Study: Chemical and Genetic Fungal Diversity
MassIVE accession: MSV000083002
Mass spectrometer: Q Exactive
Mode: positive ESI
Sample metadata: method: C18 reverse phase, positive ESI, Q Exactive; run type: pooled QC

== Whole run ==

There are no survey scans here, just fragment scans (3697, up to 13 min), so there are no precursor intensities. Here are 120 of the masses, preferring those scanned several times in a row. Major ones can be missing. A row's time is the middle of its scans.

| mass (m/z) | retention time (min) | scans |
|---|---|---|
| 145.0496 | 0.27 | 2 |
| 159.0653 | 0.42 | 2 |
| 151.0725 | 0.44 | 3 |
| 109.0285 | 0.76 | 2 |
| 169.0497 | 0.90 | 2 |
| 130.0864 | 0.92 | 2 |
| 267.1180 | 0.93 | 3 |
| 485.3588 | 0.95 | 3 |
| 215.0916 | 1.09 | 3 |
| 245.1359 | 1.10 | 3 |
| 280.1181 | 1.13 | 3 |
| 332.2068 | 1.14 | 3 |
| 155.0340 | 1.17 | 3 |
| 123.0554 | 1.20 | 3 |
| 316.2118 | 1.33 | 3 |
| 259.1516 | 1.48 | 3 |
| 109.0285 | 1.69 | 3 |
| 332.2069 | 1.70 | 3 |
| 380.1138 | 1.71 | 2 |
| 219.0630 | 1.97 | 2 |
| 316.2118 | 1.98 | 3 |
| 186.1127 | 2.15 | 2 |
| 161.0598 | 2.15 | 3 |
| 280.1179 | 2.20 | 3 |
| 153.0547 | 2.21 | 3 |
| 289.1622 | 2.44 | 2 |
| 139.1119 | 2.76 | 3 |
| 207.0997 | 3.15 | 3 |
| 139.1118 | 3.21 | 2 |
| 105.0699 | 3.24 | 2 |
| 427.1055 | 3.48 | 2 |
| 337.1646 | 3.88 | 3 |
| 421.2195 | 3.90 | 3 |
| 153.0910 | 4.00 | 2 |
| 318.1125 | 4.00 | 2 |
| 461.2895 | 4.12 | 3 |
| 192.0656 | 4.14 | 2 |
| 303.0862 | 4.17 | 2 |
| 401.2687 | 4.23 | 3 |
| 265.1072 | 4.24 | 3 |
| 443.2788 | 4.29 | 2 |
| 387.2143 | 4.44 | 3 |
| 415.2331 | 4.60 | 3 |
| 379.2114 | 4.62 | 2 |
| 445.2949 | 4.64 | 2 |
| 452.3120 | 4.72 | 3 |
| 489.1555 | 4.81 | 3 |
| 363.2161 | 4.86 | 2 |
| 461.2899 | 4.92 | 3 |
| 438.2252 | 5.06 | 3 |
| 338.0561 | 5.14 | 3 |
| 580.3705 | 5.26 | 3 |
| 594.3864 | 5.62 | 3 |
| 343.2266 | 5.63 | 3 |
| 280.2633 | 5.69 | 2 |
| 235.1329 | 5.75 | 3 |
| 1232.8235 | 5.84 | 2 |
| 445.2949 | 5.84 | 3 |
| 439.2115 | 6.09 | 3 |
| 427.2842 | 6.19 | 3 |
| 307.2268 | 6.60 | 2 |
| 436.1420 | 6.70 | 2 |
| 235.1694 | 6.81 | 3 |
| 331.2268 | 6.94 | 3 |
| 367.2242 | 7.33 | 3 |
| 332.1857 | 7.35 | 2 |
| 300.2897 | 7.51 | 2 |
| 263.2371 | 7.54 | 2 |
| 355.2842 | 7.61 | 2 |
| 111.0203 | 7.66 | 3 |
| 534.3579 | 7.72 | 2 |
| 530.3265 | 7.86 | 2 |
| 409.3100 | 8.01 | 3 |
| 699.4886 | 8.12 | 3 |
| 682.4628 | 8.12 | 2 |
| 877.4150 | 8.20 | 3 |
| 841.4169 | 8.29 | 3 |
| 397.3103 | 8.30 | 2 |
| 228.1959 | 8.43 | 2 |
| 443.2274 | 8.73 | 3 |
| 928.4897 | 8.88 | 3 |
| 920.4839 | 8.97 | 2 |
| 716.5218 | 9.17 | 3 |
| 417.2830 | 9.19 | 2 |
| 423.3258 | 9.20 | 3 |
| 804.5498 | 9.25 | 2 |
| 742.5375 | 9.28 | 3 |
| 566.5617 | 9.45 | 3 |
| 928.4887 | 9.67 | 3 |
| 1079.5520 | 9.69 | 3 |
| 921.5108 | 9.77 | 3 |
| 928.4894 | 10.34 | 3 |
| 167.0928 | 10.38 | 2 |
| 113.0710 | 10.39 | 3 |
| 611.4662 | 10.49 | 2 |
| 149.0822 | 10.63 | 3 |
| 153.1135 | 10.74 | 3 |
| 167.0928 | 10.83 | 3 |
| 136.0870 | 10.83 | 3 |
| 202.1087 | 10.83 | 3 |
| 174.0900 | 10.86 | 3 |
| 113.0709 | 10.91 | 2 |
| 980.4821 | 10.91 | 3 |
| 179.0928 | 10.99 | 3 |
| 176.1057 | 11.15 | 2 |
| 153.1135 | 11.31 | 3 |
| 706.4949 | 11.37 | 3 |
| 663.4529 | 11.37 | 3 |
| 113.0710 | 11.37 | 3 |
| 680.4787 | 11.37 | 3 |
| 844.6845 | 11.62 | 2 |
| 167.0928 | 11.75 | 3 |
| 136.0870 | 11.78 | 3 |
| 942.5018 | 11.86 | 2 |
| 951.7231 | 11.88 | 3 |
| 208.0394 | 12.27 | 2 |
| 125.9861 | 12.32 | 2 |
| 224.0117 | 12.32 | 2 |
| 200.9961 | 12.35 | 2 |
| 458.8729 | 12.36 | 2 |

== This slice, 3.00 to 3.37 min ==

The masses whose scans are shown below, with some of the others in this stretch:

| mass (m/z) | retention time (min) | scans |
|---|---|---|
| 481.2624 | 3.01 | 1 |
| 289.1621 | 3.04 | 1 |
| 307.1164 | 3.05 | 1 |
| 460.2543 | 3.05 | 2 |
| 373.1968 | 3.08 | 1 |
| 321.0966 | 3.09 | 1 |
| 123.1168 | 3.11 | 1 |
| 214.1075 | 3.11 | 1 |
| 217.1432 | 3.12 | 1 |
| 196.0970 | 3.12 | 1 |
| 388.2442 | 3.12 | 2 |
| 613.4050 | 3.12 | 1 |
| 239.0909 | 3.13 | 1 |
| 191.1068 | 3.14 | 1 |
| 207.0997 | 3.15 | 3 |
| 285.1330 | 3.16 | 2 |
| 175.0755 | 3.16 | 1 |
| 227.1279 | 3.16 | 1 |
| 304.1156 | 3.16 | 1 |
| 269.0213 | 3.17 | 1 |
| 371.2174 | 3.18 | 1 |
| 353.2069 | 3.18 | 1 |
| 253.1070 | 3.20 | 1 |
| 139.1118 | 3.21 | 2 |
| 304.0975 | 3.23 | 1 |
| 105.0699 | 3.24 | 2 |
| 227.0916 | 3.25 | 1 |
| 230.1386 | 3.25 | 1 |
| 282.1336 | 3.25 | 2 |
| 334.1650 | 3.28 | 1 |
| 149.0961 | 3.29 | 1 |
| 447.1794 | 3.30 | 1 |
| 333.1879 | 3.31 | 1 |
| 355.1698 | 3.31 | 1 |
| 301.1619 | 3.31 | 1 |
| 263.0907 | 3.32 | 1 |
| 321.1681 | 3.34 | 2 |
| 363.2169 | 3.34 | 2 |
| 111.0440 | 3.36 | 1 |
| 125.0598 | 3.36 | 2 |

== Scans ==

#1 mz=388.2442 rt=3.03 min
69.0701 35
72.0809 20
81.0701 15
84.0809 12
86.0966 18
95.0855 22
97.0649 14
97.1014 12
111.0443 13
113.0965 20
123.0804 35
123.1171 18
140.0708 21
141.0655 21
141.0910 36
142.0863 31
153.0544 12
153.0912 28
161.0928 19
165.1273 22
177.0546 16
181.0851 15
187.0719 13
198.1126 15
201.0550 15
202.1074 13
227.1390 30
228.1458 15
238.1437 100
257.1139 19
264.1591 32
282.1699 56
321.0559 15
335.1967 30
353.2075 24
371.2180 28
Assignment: The ion is C18H34N3O6+.
Peaks: m/z 371.2180 C18H31N2O6+ (NH3 lost); m/z 353.2075 C18H29N2O5+ (H2O + NH3 lost); m/z 335.1967 C18H27N2O4+ (2 H2O + NH3 lost); m/z 282.1699 C15H24NO4+ (C3H10N2O2 lost); m/z 264.1591 C15H22NO3+; m/z 257.1139 C11H17N2O5+ (C7H17NO lost); m/z 238.1437 C13H20NO3+ (C5H14N2O3 lost); m/z 227.1390 C11H19N2O3+ (C7H15NO3 lost); m/z 202.1074 C9H16NO4+ (C9H18N2O2 lost); m/z 201.0550 C12H9O3+; m/z 198.1126 C10H16NO3+ (C8H18N2O3 lost); m/z 187.0719 C7H11N2O4+; m/z 181.0851 C10H13O3+; m/z 177.0546 C10H9O3+; m/z 165.1273 C11H17O+; m/z 161.0928 C6H13N2O3+; m/z 153.0912 C9H13O2+; m/z 153.0544 C8H9O3+; m/z 142.0863 C7H12NO2+; m/z 141.0910 C8H13O2+; m/z 141.0655 C6H9N2O2+; m/z 140.0708 C7H10NO2+; m/z 123.1171 C9H15+; m/z 123.0804 C8H11O+; m/z 113.0965 C7H13O+; m/z 111.0443 C6H7O2+; m/z 97.1014 C7H13+; m/z 97.0649 C6H9O+; m/z 95.0855 C7H11+; m/z 86.0966 C5H12N+; m/z 84.0809 C5H10N+; m/z 81.0701 C6H9+; m/z 72.0809 C4H10N+; m/z 69.0701 C5H9+

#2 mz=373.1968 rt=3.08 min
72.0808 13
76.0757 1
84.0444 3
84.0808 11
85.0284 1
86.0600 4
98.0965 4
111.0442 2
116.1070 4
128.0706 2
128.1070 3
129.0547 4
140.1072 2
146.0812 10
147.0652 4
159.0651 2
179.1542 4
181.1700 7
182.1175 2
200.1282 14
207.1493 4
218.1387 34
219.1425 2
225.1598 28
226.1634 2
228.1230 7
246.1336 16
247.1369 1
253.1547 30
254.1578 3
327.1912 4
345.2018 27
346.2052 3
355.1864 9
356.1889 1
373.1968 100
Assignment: Ion C17H29N2O7+, likely [M+H]+ of C17H28N2O7; structure open.
Peaks: m/z 373.1968 C17H29N2O7+ precursor; m/z 355.1864 C17H27N2O6+ (H2O lost); m/z 345.2018 C16H29N2O6+ (CO lost); m/z 327.1912 C16H27N2O5+ (CH2O2 lost); m/z 253.1547 C13H21N2O3+ (C4H8O4 lost); m/z 246.1336 C11H20NO5+ (C6H9NO2 lost); m/z 228.1230 C11H18NO4+ (C6H11NO3 lost); m/z 225.1598 C12H21N2O2+ (C5H8O5 lost); m/z 218.1387 C10H20NO4+ (C7H9NO3 lost); m/z 207.1493 C12H19N2O+ (C5H10O6 lost); m/z 200.1282 C10H18NO3+ (C7H11NO4 lost); m/z 182.1175 C10H16NO2+ (C7H13NO5 lost); m/z 181.1700 C11H21N2+ (C6H8O7 lost); m/z 179.1542 C11H19N2+ (C6H10O7 lost); m/z 159.0651 C7H11O4+; m/z 147.0652 C6H11O4+; m/z 146.0812 C6H12NO3+; m/z 140.1072 C8H14NO+; m/z 129.0547 C6H9O3+; m/z 128.1070 C7H14NO+; m/z 128.0706 C6H10NO2+; m/z 116.1070 C6H14NO+; m/z 111.0442 C6H7O2+; m/z 98.0965 C6H12N+; m/z 86.0600 C4H8NO+; m/z 84.0808 C5H10N+; m/z 84.0444 C4H6NO+; m/z 72.0808 C4H10N+

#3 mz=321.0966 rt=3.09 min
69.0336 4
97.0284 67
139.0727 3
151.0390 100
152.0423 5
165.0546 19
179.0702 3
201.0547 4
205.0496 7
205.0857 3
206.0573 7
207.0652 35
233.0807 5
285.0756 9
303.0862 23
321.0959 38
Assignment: Ion C16H17O7+, likely [M+H]+ of C16H16O7; structure open.
Peaks: m/z 321.0959 C16H17O7+ precursor; m/z 303.0862 C16H15O6+ (H2O lost); m/z 285.0756 C16H13O5+ (2 H2O lost); m/z 233.0807 C13H13O4+ (C3H4O3 lost); m/z 207.0652 C11H11O4+ (C5H6O3 lost); m/z 205.0496 C11H9O4+ (C5H8O3 lost); m/z 165.0546 C9H9O3+ (C7H8O4 lost); m/z 151.0390 C8H7O3+ (C8H10O4 lost); m/z 97.0284 C5H5O2+

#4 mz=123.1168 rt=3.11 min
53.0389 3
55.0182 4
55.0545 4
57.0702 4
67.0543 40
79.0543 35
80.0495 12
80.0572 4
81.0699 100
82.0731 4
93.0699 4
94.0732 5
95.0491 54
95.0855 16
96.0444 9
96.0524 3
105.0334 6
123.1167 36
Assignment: The ion is C9H15+.
Peaks: m/z 123.1167 C9H15+ precursor; m/z 95.0855 C7H11+ (C2H4 lost); m/z 81.0699 C6H9+ (C3H6 lost); m/z 79.0543 C6H7+ (C3H8 lost); m/z 67.0543 C5H7+ (C4H8 lost)

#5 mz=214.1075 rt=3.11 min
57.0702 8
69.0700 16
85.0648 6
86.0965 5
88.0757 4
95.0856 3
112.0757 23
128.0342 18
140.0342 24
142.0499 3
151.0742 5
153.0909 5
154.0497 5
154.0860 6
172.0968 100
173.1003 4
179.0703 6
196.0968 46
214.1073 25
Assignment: Ion C10H16NO4+, likely [M+H]+ of C10H15NO4; structure open.
Peaks: m/z 214.1073 C10H16NO4+ precursor; m/z 196.0968 C10H14NO3+ (H2O lost); m/z 179.0703 C10H11O3+ (H2O + NH3 lost); m/z 172.0968 C8H14NO3+ (C2H2O lost); m/z 154.0860 C8H12NO2+ (C2H4O2 lost); m/z 154.0497 C7H8NO3+ (C3H8O lost); m/z 153.0909 C9H13O2+ (CH3NO2 lost); m/z 140.0342 C6H6NO3+ (C4H10O lost); m/z 128.0342 C5H6NO3+ (C5H10O lost); m/z 112.0757 C6H10NO+ (C4H6O3 lost); m/z 86.0965 C5H12N+ (C5H4O4 lost); m/z 85.0648 C5H9O+ (C5H7NO3 lost); m/z 69.0700 C5H9+ (C5H7NO4 lost); m/z 57.0702 C4H9+ (C6H7NO4 lost)

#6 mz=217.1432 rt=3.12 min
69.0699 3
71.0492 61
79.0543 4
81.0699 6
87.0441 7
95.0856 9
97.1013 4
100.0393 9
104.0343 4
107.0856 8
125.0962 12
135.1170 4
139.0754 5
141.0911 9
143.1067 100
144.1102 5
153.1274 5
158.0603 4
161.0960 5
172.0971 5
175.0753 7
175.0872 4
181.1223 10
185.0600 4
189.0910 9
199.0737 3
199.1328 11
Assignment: Ion C11H21O4+, likely [M+H]+ of C11H20O4; structure open.
Peaks: m/z 199.1328 C11H19O3+ (H2O lost); m/z 181.1223 C11H17O2+ (2 H2O lost); m/z 153.1274 C10H17O+ (CH2O2 + H2O lost); m/z 143.1067 C8H15O2+ (C3H6O2 lost); m/z 141.0911 C8H13O2+ (C3H8O2 lost); m/z 139.0754 C8H11O2+; m/z 125.0962 C8H13O+ (C3H8O3 lost); m/z 107.0856 C8H11+; m/z 95.0856 C7H11+ (C4H10O4 lost); m/z 87.0441 C4H7O2+ (C7H14O2 lost); m/z 81.0699 C6H9+ (C5H12O4 lost); m/z 71.0492 C4H7O+ (C7H14O3 lost)

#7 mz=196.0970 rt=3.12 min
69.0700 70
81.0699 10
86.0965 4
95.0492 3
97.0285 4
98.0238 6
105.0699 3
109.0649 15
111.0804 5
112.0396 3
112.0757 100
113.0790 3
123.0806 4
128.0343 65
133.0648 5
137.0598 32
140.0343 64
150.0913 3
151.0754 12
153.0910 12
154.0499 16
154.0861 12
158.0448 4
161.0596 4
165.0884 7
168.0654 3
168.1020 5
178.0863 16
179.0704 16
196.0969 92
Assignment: The ion is C10H14NO3+.
Peaks: m/z 196.0969 C10H14NO3+ precursor; m/z 179.0704 C10H11O3+ (NH3 lost); m/z 178.0863 C10H12NO2+ (H2O lost); m/z 168.1020 C9H14NO2+ (CO lost); m/z 161.0596 C10H9O2+ (H2O + NH3 lost); m/z 154.0861 C8H12NO2+ (C2H2O lost); m/z 154.0499 C7H8NO3+ (C3H6 lost); m/z 153.0910 C9H13O2+ (HNCO lost); m/z 151.0754 C9H11O2+ (CH3NO lost); m/z 140.0343 C6H6NO3+ (C4H8 lost); m/z 137.0598 C8H9O2+ (C2H5NO lost); m/z 133.0648 C9H9O+ (CH5NO2 lost); m/z 128.0343 C5H6NO3+ (C5H8 lost); m/z 123.0806 C8H11O+ (C2H3NO2 lost); m/z 112.0757 C6H10NO+ (C4H4O2 lost); m/z 111.0804 C7H11O+ (C3H3NO2 lost); m/z 109.0649 C7H9O+ (C3H5NO2 lost); m/z 98.0238 C4H4NO2+ (C6H10O lost); m/z 81.0699 C6H9+ (C4H5NO3 lost); m/z 69.0700 C5H9+ (C5H5NO3 lost)

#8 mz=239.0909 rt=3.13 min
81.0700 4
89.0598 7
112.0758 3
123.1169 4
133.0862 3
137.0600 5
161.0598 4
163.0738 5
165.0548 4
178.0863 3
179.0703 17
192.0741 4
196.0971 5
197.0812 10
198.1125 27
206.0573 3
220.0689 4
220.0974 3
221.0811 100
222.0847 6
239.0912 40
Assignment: Ion C12H15O5+, likely [M+H]+ of C12H14O5; structure open.
Peaks: m/z 239.0912 C12H15O5+ precursor; m/z 221.0811 C12H13O4+ (H2O lost); m/z 197.0812 C10H13O4+ (C2H2O lost); m/z 179.0703 C10H11O3+ (C2H4O2 lost); m/z 137.0600 C8H9O2+ (C4H6O3 lost); m/z 89.0598 C4H9O2+ (C8H6O3 lost); m/z 81.0700 C6H9+ (C6H6O5 lost)

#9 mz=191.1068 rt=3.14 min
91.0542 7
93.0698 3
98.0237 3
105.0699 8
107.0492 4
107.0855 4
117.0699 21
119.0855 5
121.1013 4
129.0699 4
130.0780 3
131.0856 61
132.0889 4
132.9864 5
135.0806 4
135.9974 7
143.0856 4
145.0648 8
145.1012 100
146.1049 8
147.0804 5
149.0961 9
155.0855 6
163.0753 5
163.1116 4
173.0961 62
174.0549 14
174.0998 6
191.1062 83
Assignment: The ion is C12H15O2+.
Peaks: m/z 191.1062 C12H15O2+ precursor; m/z 173.0961 C12H13O+ (H2O lost); m/z 163.0753 C10H11O2+ (C2H4 lost); m/z 155.0855 C12H11+ (2 H2O lost); m/z 149.0961 C10H13O+ (C2H2O lost); m/z 147.0804 C10H11O+ (C2H4O lost); m/z 145.1012 C11H13+ (CH2O2 lost); m/z 145.0648 C10H9O+ (C2H6O lost); m/z 143.0856 C11H11+ (CH4O2 lost); m/z 131.0856 C10H11+ (C2H4O2 lost); m/z 119.0855 C9H11+ (C3H4O2 lost); m/z 117.0699 C9H9+ (C3H6O2 lost); m/z 107.0492 C7H7O+ (C5H8O lost); m/z 105.0699 C8H9+ (C4H6O2 lost); m/z 91.0542 C7H7+ (C5H8O2 lost)

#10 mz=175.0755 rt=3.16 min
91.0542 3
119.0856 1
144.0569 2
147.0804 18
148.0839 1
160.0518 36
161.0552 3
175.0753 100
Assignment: The ion is C11H11O2+.
Candidates for C11H10O2 [M+H]+, with the chance of each: 4-Methoxy-1-naphthol, COc1ccc(O)c2ccccc12 0.37; 8-Methoxynaphthalene-1-ol, COc1cccc2cccc(O)c12 0.06; 5-methoxynaphthalen-1-ol, COc1cccc2c(O)cccc12 0.06; something else 0.51
Peaks: m/z 175.0753 C11H11O2+ precursor; m/z 160.0518 C10H8O2+•; m/z 147.0804 C10H11O+ (CO lost); m/z 91.0542 C7H7+ (C4H4O2 lost)

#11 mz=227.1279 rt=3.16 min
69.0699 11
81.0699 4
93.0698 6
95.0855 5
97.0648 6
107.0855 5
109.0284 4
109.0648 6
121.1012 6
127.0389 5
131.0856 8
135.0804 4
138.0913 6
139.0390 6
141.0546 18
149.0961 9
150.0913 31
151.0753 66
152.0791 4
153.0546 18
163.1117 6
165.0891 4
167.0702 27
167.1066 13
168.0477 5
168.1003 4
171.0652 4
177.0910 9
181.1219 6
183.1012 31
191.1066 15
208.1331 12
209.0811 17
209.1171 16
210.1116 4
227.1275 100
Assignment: Ion C12H19O4+, likely [M+H]+ of C12H18O4; structure open.
Peaks: m/z 227.1275 C12H19O4+ precursor; m/z 209.1171 C12H17O3+ (H2O lost); m/z 191.1066 C12H15O2+ (2 H2O lost); m/z 183.1012 C10H15O3+ (C2H4O lost); m/z 181.1219 C11H17O2+ (CH2O2 lost); m/z 177.0910 C11H13O2+; m/z 171.0652 C8H11O4+ (C4H8 lost); m/z 167.1066 C10H15O2+ (C2H4O2 lost); m/z 167.0702 C9H11O3+ (C3H8O lost); m/z 163.1117 C11H15O+ (CH2O2 + H2O lost); m/z 153.0546 C8H9O3+ (C4H10O lost); m/z 151.0753 C9H11O2+ (C3H8O2 lost); m/z 149.0961 C10H13O+ (C2H6O3 lost); m/z 141.0546 C7H9O3+ (C5H10O lost); m/z 139.0390 C7H7O3+ (C5H12O lost); m/z 135.0804 C9H11O+ (C3H8O3 lost); m/z 131.0856 C10H11+; m/z 127.0389 C6H7O3+ (C6H12O lost); m/z 121.1012 C9H13+ (C3H6O4 lost); m/z 109.0648 C7H9O+ (C5H10O3 lost); m/z 109.0284 C6H5O2+ (C6H14O2 lost); m/z 107.0855 C8H11+ (C4H8O4 lost); m/z 97.0648 C6H9O+ (C6H10O3 lost); m/z 95.0855 C7H11+ (C5H8O4 lost); m/z 93.0698 C7H9+ (C5H10O4 lost); m/z 81.0699 C6H9+ (C6H10O4 lost); m/z 69.0699 C5H9+ (C7H10O4 lost)

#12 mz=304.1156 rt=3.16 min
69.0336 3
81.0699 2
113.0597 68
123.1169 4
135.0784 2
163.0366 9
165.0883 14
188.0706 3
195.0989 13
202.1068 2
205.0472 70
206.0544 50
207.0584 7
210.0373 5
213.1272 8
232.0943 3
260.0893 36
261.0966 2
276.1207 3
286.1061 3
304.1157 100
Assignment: Ion C14H19NNaO5+, likely [M+Na]+ of C14H19NO5; structure open.
Peaks: m/z 304.1157 C14H19NNaO5+ precursor; m/z 260.0893 C12H15NNaO4+ (C2H4O lost); m/z 232.0943 C11H15NNaO3+ (C3H4O2 lost); m/z 210.0373 C7H9NNaO5+ (C7H10 lost); m/z 206.0544 C9H11NaO4+•; m/z 205.0472 C9H10NaO4+ (C5H9NO lost); m/z 195.0989 C9H16NaO3+ (C5H3NO2 lost); m/z 188.0706 C11H10NO2+; m/z 165.0883 C8H14NaO2+ (C6H5NO3 lost); m/z 163.0366 C7H8NaO3+ (C7H11NO2 lost); m/z 123.1169 C9H15+ (C5H4NNaO5 lost); m/z 113.0597 C6H9O2+ (C8H10NNaO3 lost)

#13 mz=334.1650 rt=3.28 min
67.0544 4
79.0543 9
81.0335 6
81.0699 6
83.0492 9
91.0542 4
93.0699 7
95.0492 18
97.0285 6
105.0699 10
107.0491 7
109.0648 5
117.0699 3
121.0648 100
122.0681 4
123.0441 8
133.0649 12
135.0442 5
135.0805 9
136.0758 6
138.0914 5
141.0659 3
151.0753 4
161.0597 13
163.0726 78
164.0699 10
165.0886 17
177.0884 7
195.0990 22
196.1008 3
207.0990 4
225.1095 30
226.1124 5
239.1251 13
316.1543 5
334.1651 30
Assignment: Ion formula probably C18H24NO5+.

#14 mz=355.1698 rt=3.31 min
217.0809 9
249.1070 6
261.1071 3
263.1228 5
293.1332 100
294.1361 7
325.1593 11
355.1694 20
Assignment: Ion formula probably C12H24N6NaO5+.
Candidates for C12H24N6O5 [M+Na]+, with the chance of each: COCN(COC)c1nc(NCO)nc(N(COC)COC)n1 0.20; COCNc1nc(N(CO)COC)nc(N(COC)COC)n1 0.15; something else 0.65
Peaks: m/z 355.1694 C12H24N6NaO5+ precursor; m/z 325.1593 C11H22N6NaO4+ (CH2O lost); m/z 293.1332 C10H18N6NaO3+ (C2H6O2 lost); m/z 263.1228 C9H16N6NaO2+ (C3H8O3 lost); m/z 249.1070 C8H14N6NaO2+ (C4H10O3 lost)

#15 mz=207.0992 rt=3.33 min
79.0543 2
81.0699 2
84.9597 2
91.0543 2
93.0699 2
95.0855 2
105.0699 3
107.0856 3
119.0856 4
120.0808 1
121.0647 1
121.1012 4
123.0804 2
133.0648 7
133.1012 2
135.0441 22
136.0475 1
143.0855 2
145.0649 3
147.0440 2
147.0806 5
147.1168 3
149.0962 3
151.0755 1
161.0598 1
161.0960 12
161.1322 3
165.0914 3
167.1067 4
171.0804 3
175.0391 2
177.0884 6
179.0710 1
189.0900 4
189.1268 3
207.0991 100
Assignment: Ion formula probably C10H16NaO3+. This scan alone may not settle the call.

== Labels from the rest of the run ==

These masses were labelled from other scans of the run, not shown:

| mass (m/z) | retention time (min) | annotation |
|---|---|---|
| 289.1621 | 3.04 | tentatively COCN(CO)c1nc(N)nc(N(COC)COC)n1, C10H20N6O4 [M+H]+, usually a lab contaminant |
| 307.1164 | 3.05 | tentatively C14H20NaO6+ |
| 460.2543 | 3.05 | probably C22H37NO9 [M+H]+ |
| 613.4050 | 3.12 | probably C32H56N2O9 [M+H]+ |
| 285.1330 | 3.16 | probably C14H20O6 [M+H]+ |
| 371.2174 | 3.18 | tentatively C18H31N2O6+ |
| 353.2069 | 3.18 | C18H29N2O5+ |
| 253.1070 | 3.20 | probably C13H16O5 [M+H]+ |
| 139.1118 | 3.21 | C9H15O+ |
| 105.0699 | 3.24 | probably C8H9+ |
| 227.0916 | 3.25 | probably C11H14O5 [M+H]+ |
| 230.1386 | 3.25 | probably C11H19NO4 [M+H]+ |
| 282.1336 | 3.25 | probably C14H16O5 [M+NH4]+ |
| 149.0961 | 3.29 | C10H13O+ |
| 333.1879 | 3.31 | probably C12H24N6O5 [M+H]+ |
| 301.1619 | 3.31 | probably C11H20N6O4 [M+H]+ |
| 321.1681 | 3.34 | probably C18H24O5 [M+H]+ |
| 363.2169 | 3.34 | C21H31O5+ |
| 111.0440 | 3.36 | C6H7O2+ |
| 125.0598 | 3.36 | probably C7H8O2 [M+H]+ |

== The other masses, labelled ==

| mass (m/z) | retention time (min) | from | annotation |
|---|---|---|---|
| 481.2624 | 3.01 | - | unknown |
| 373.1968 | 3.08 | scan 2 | probably C17H28N2O7 [M+H]+ |
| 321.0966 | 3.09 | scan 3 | probably C16H16O7 [M+H]+ |
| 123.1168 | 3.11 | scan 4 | C9H15+ |
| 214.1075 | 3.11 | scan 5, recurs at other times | probably C10H15NO4 [M+H]+ (perhaps background, or a peak's tail) |
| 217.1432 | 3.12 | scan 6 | probably C11H20O4 [M+H]+ |
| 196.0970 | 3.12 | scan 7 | C10H14NO3+ |
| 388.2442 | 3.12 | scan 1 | C18H34N3O6+ |
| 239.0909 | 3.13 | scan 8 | probably C12H14O5 [M+H]+ |
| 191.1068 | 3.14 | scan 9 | C12H15O2+ |
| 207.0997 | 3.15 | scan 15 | tentatively C10H16NaO3+ |
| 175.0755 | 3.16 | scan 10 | C11H11O2+ |
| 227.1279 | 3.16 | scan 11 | probably C12H18O4 [M+H]+ |
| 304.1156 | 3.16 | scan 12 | probably C14H19NO5 [M+Na]+ |
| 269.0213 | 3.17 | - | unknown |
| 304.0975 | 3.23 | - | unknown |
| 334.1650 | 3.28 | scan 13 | tentatively C18H24NO5+ |
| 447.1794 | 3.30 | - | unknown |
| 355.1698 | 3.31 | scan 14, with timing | probably [M+Na]+ of the molecule that gives 333.1879 (C12H24N6O5) |
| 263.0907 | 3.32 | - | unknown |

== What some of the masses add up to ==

- At 3.31 min, 2 masses probably come from one molecule, C12H24N6O5: 333.1879 [M+H]+ and 355.1698 [M+Na]+.